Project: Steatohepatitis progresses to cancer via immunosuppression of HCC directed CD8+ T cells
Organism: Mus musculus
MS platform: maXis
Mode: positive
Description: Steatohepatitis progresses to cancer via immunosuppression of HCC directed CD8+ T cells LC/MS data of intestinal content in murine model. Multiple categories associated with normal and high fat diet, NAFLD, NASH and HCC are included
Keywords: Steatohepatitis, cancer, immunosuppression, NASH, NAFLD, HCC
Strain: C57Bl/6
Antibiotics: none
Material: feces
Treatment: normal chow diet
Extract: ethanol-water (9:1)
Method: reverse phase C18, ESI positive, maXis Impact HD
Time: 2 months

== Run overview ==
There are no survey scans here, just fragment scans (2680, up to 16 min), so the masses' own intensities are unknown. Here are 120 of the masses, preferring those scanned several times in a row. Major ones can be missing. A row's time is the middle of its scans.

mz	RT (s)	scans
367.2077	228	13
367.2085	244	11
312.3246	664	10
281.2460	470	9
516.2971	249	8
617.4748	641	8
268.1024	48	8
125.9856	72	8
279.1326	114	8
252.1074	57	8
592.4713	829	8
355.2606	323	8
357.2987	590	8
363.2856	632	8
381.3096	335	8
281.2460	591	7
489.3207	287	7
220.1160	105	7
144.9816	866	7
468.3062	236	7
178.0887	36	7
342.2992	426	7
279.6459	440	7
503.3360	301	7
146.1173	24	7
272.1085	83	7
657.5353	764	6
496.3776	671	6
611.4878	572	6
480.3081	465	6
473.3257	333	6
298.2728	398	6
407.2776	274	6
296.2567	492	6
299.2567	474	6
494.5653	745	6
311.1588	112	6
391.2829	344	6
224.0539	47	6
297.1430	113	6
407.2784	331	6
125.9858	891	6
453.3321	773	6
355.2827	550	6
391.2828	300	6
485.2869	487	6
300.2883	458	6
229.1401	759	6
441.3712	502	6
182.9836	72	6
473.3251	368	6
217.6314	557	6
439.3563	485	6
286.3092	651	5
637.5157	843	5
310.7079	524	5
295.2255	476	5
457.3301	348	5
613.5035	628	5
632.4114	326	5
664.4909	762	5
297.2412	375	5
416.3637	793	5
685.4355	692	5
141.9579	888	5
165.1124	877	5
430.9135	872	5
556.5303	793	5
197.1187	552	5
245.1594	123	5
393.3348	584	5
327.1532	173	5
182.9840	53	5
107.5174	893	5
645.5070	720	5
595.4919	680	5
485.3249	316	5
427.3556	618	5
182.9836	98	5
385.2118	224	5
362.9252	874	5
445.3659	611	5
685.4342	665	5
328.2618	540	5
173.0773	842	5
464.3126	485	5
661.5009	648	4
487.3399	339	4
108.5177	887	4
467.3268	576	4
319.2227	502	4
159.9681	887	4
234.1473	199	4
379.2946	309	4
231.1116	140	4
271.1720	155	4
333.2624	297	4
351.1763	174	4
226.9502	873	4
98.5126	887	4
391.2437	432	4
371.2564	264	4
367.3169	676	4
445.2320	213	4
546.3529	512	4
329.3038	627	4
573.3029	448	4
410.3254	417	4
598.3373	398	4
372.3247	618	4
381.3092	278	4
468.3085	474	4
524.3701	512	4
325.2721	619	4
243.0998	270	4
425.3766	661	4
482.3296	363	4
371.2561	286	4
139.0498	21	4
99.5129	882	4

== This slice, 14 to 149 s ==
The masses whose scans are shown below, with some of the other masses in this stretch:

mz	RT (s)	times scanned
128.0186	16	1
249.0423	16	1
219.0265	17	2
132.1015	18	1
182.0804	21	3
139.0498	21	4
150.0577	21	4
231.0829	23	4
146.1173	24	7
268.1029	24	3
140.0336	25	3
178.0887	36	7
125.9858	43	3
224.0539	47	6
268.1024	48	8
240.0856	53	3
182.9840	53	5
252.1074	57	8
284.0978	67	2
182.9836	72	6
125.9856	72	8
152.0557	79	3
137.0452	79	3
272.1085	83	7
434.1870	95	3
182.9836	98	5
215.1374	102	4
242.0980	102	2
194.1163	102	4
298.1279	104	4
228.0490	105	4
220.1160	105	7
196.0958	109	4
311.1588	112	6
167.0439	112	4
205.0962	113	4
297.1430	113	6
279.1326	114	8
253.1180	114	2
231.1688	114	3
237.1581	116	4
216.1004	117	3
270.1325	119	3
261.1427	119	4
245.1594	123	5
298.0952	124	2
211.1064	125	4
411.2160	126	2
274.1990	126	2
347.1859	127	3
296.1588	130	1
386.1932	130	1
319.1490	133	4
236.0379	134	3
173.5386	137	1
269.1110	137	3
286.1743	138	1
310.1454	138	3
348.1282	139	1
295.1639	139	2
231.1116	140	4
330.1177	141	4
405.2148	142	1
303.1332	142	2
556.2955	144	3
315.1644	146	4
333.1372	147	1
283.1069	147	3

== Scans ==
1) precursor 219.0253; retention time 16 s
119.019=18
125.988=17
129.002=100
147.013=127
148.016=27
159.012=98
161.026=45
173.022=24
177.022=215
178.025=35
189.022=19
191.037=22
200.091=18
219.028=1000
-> Likely inorganic or metal-containing ion. This scan alone may not settle the call. (p = 0.76)

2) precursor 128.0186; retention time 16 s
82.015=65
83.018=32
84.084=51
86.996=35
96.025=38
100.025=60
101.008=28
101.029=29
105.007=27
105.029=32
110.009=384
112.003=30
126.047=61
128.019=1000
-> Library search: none. No confident formula. Precursor loses H2O to 110.009.

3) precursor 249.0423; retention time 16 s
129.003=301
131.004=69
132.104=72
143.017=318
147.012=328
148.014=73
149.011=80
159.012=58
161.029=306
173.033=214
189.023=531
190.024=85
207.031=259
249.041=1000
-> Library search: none. No confident formula. Precursor loses C2H2O to 207.031, C2H4O2 to 189.023.

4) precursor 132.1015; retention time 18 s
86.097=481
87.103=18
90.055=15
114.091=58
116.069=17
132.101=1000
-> Ion formula C6H14NO2+; adduct and structure open. (p = 1.00). Likely class: Carboxylic acids and derivatives.
Peak assignments:
- 86.097 C5H12N+
- 114.091 C6H12NO+
- 132.101 precursor

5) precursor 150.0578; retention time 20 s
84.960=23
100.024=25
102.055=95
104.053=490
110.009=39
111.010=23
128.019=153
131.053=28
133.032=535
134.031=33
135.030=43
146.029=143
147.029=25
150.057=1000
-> [M+H]+ of C5H11NO2S: Methionine, CSCCC(N)C(=O)O. (p = 0.90). Likely class: Carboxylic acids and derivatives.
Peak assignments:
- 102.055 C4H8NO2+
- 104.053 C4H10NS+
- 133.032 C5H9O2S+
- 150.057 precursor
Chance of each structure for C5H11NO2S [M+H]+:
- 90% Methionine, CSCCC(N)C(=O)O
- 10% none of these

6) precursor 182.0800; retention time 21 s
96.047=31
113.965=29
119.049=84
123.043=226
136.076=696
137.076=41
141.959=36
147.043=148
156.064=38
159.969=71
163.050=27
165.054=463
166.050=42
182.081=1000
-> Formula C9H11NO3, ion [M+H]+. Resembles Tyrosine (NC(Cc1ccc(O)cc1)C(=O)O) but not peak for peak; possibly an isomer. Belongs to Organic acids and derivatives > Carboxylic acids and derivatives.
Peak assignments:
- 119.049 C8H7O+
- 123.043 C7H7O2+
- 136.076 C8H10NO+
- 147.043 C9H7O2+
- 165.054 C9H9O3+
- 182.081 precursor

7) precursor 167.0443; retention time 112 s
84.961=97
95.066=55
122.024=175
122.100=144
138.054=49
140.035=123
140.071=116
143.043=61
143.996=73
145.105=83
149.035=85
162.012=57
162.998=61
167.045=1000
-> Ion formula probably C7H7N2O3+. This spectrum alone may not be enough to confirm it.

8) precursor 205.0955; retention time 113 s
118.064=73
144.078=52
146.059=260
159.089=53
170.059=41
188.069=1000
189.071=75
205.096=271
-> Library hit: Tryptophan; C11H12N2O2; [M+H]+; c1ccc2[nH]cc(CC(N)C(=O)O)c2c1. Could also be O=C(O)CNCc1c[nH]c2ccccc12. Belongs to Organoheterocyclic compounds > Indoles and derivatives.
Peak assignments:
- 118.064 C8H8N+
- 146.059 C9H8NO+
- 170.059 C11H8NO+
- 188.069 C11H10NO2+
- 205.096 precursor

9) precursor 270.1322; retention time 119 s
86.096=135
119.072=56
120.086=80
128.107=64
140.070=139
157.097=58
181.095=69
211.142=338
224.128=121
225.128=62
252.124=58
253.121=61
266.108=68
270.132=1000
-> Ion formula probably C13H20NO5+. This scan alone may not settle the call.

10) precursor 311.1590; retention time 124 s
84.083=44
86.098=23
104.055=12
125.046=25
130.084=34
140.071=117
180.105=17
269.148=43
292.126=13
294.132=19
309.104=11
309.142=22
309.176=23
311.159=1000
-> Ion formula probably C15H23N2O5+. This scan alone may not settle the call. (p = 0.66).
Peak assignments:
- 130.084 C6H12NO2+
- 140.071 C7H10NO2+
- 269.148 C13H21N2O4+
- 294.132 C15H20NO5+
- 311.159 precursor

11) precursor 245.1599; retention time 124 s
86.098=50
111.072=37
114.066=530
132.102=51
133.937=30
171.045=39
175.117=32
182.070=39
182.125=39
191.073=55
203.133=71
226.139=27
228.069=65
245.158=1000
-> Ion formula probably C10H21N4O3+. (p = 0.57).
Peak assignments:
- 114.066 C4H8N3O+
- 132.102 C6H14NO2+
- 175.117 C6H15N4O2+
- 245.158 precursor

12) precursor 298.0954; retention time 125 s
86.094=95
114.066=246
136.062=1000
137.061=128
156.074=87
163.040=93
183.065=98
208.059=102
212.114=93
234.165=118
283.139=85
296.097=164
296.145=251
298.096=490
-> Tentatively 5'-methylthioadenosine, CSCC1OC(n2cnc3c(N)ncnc32)C(O)C1O (C11H15N5O3S, [M+H]+). This scan alone may not settle the call. (p = 0.52).
Peak assignments:
- 86.094 C5H12N+
- 114.066 C4H8N3O+
- 136.062 C5H6N5+
- 163.040 C6H11O3S+
- 183.065 C10H7N4+
- 208.059 C11H6N5+
- 212.114 C8H14N5O2+
- 298.096 precursor
Chance of each structure for C11H15N5O3S [M+H]+:
- 52% 5'-methylthioadenosine, CSCC1OC(n2cnc3c(N)ncnc32)C(O)C1O
- 11% CSC1C(O)C(CO)OC1n1cnc2c(N)ncnc21
- 6% CC1(n2cnc3c(N)ncnc32)OC(CO)C(O)C1S
- 3% CC(O)C1OC(n2cnc3c(N)ncnc32)C(S)C1O
- 28% none of these

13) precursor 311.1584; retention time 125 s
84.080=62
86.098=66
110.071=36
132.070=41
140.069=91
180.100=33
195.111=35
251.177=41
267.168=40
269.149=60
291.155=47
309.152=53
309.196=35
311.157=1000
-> Ion formula probably C15H23N2O5+. This scan alone may not settle the call.

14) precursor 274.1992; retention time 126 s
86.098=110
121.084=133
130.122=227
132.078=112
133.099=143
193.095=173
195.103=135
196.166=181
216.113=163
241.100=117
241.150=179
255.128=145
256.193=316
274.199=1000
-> Ion formula probably C14H28NO4+. This scan alone may not settle the call.

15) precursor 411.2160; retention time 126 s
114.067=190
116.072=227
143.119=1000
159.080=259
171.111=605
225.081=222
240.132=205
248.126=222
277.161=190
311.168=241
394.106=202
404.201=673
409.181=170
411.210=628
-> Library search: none. No confident formula.

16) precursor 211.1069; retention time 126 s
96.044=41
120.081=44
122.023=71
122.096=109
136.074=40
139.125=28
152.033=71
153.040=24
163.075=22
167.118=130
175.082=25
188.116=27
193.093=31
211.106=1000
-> Ion formula probably C10H15N2O3+. (p = 0.62).
Peak assignments:
- 96.044 C5H6NO+
- 120.081 C8H10N+
- 122.023 C6H4NO2+
- 122.096 C8H12N+
- 136.074 C8H10NO+
- 152.033 C7H6NO3+
- 167.118 C9H15N2O+
- 211.106 precursor
Chance of each structure for C10H14N2O3 [M+H]+:
- 14% 11-oxo-1,10-diazaspiro[4.6]undec-7-ene-1-carboxylic acid, O=C(O)N1CCCC12CC=CCNC2=O
- 86% none of these

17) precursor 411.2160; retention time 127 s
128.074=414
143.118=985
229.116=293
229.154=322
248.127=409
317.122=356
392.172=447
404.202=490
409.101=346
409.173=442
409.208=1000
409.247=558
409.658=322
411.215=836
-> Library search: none. No confident formula.

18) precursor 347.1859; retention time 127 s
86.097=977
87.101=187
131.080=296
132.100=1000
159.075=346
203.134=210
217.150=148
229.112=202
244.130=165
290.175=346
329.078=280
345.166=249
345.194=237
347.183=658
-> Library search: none. No confident formula. Low-mass fragments fit 86.097 C5H12N+. Possible markers: 86.097 (leucine or isoleucine immonium).

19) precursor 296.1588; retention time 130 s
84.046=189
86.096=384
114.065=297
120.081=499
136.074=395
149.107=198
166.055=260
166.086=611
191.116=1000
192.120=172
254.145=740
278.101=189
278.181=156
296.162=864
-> C14H22N3O4+; most likely C14H21N3O4 as [M+H]+. No structure assigned. This scan alone may not settle the call. (p = 0.72).
Peak assignments:
- 86.096 C5H12N+
- 114.065 C4H8N3O+
- 120.081 C8H10N+
- 136.074 C8H10NO+
- 149.107 C9H13N2+
- 166.086 C9H12NO2+
- 191.116 C11H15N2O+
- 296.162 precursor

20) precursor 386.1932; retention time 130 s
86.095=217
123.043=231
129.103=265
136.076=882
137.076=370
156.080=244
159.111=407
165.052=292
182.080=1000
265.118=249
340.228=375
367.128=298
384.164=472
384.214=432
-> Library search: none. No confident formula. Low-mass fragments fit 129.103 C6H13N2O+, 86.095 C5H12N+. Possible markers: 86.095 (leucine or isoleucine immonium).

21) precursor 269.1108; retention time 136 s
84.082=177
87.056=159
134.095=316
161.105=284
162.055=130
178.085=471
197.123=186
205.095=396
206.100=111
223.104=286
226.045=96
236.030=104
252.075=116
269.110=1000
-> Ion formula probably C12H17N2O5+. This spectrum alone may not be enough to confirm it. (p = 0.54).
Peak assignments:
- 87.056 C3H7N2O+
- 134.095 C9H12N+
- 161.105 C10H13N2+
- 162.055 C9H8NO2+
- 178.085 C10H12NO2+
- 205.095 C11H13N2O2+
- 269.110 precursor
Chance of each structure for C12H16N2O5 [M+H]+:
- 16% Ser-Tyr, NC(CO)C(=O)NC(Cc1ccc(O)cc1)C(=O)O
- 84% none of these

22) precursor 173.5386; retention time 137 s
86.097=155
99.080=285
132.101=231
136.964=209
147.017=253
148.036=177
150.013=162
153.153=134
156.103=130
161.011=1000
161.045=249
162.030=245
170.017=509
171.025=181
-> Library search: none. No confident formula.

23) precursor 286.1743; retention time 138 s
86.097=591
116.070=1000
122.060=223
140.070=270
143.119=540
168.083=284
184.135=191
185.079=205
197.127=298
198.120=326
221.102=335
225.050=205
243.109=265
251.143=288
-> Ion formula C13H24N3O4+; adduct and structure open. This scan alone may not settle the call.

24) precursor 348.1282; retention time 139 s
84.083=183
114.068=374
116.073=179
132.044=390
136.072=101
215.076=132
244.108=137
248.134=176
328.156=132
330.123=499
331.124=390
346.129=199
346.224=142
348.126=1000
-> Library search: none. No confident formula.

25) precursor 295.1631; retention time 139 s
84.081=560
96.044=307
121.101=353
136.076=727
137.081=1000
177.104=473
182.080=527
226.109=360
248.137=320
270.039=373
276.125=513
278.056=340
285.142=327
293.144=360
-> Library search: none. No confident formula. Low-mass fragments fit 84.081 C5H10N+. Possible markers: 84.081 (lysine or pipecolate immonium).

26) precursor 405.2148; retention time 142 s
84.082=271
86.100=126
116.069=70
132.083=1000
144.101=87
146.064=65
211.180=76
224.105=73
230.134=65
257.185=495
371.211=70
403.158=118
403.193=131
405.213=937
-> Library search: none. Candidate ion formulas, none certain: C17H33N4O5S+, score 0.18. Low-mass fragments fit 116.069 C5H10NO2+, 84.082 C5H10N+. Possible markers: 84.082 (lysine or pipecolate immonium).

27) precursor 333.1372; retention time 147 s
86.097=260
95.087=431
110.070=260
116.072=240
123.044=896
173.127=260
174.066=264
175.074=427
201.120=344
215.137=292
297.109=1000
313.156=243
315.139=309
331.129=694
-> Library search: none. No confident formula. Low-mass fragments fit 116.072 C5H10NO2+, 95.087 C7H11+, 86.097 C5H12N+. Possible markers: 86.097 (leucine or isoleucine immonium).

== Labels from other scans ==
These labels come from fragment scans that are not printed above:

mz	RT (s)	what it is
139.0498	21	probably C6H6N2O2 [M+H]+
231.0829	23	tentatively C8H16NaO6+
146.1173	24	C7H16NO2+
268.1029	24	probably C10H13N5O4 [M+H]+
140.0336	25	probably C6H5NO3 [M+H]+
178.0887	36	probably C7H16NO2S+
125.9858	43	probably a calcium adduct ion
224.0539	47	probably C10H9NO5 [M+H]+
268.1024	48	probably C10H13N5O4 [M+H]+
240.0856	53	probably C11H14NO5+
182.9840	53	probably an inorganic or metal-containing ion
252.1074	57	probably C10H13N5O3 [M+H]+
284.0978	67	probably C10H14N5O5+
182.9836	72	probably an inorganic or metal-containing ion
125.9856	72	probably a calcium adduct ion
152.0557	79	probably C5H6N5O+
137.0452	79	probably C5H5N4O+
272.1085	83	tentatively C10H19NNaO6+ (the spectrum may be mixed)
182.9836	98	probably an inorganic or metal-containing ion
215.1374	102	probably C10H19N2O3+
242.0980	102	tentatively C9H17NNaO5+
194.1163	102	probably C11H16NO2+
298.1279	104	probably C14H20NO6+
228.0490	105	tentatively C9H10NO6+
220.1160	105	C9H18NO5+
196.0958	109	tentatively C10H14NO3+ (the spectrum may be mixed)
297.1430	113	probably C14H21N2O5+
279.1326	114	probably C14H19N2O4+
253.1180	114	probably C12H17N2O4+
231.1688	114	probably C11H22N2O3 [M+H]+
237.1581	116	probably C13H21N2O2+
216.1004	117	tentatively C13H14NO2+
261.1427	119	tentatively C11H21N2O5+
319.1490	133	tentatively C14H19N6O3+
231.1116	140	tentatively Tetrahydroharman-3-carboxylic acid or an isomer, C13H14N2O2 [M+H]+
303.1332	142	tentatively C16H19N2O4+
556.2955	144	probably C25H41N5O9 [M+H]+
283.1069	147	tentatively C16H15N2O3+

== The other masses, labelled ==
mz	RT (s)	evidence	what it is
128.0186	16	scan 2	unknown
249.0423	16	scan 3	unknown
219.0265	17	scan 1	probably an inorganic or metal-containing ion
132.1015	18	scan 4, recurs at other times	C6H14NO2+ (perhaps background, or a peak's tail)
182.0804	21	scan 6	tentatively Tyrosine or an isomer, C9H11NO3 [M+H]+
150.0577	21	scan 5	Methionine, C5H11NO2S [M+H]+
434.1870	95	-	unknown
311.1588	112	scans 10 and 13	tentatively C15H23N2O5+
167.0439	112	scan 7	tentatively C7H7N2O3+
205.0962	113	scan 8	putatively Tryptophan or an isomer, C11H12N2O2 [M+H]+
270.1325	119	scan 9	tentatively C13H20NO5+
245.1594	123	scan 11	tentatively C10H21N4O3+
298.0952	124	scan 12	tentatively 5'-methylthioadenosine, C11H15N5O3S [M+H]+
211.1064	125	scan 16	tentatively C10H15N2O3+
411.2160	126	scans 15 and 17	unknown
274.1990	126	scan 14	tentatively C14H28NO4+
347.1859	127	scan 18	unknown
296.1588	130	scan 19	probably C14H21N3O4 [M+H]+
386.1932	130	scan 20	unknown
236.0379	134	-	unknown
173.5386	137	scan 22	unknown
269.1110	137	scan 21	tentatively C12H17N2O5+
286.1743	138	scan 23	probably C13H24N3O4+
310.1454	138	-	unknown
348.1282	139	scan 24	unknown
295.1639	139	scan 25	unknown
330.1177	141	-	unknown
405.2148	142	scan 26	unknown
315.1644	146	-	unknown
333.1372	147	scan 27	unknown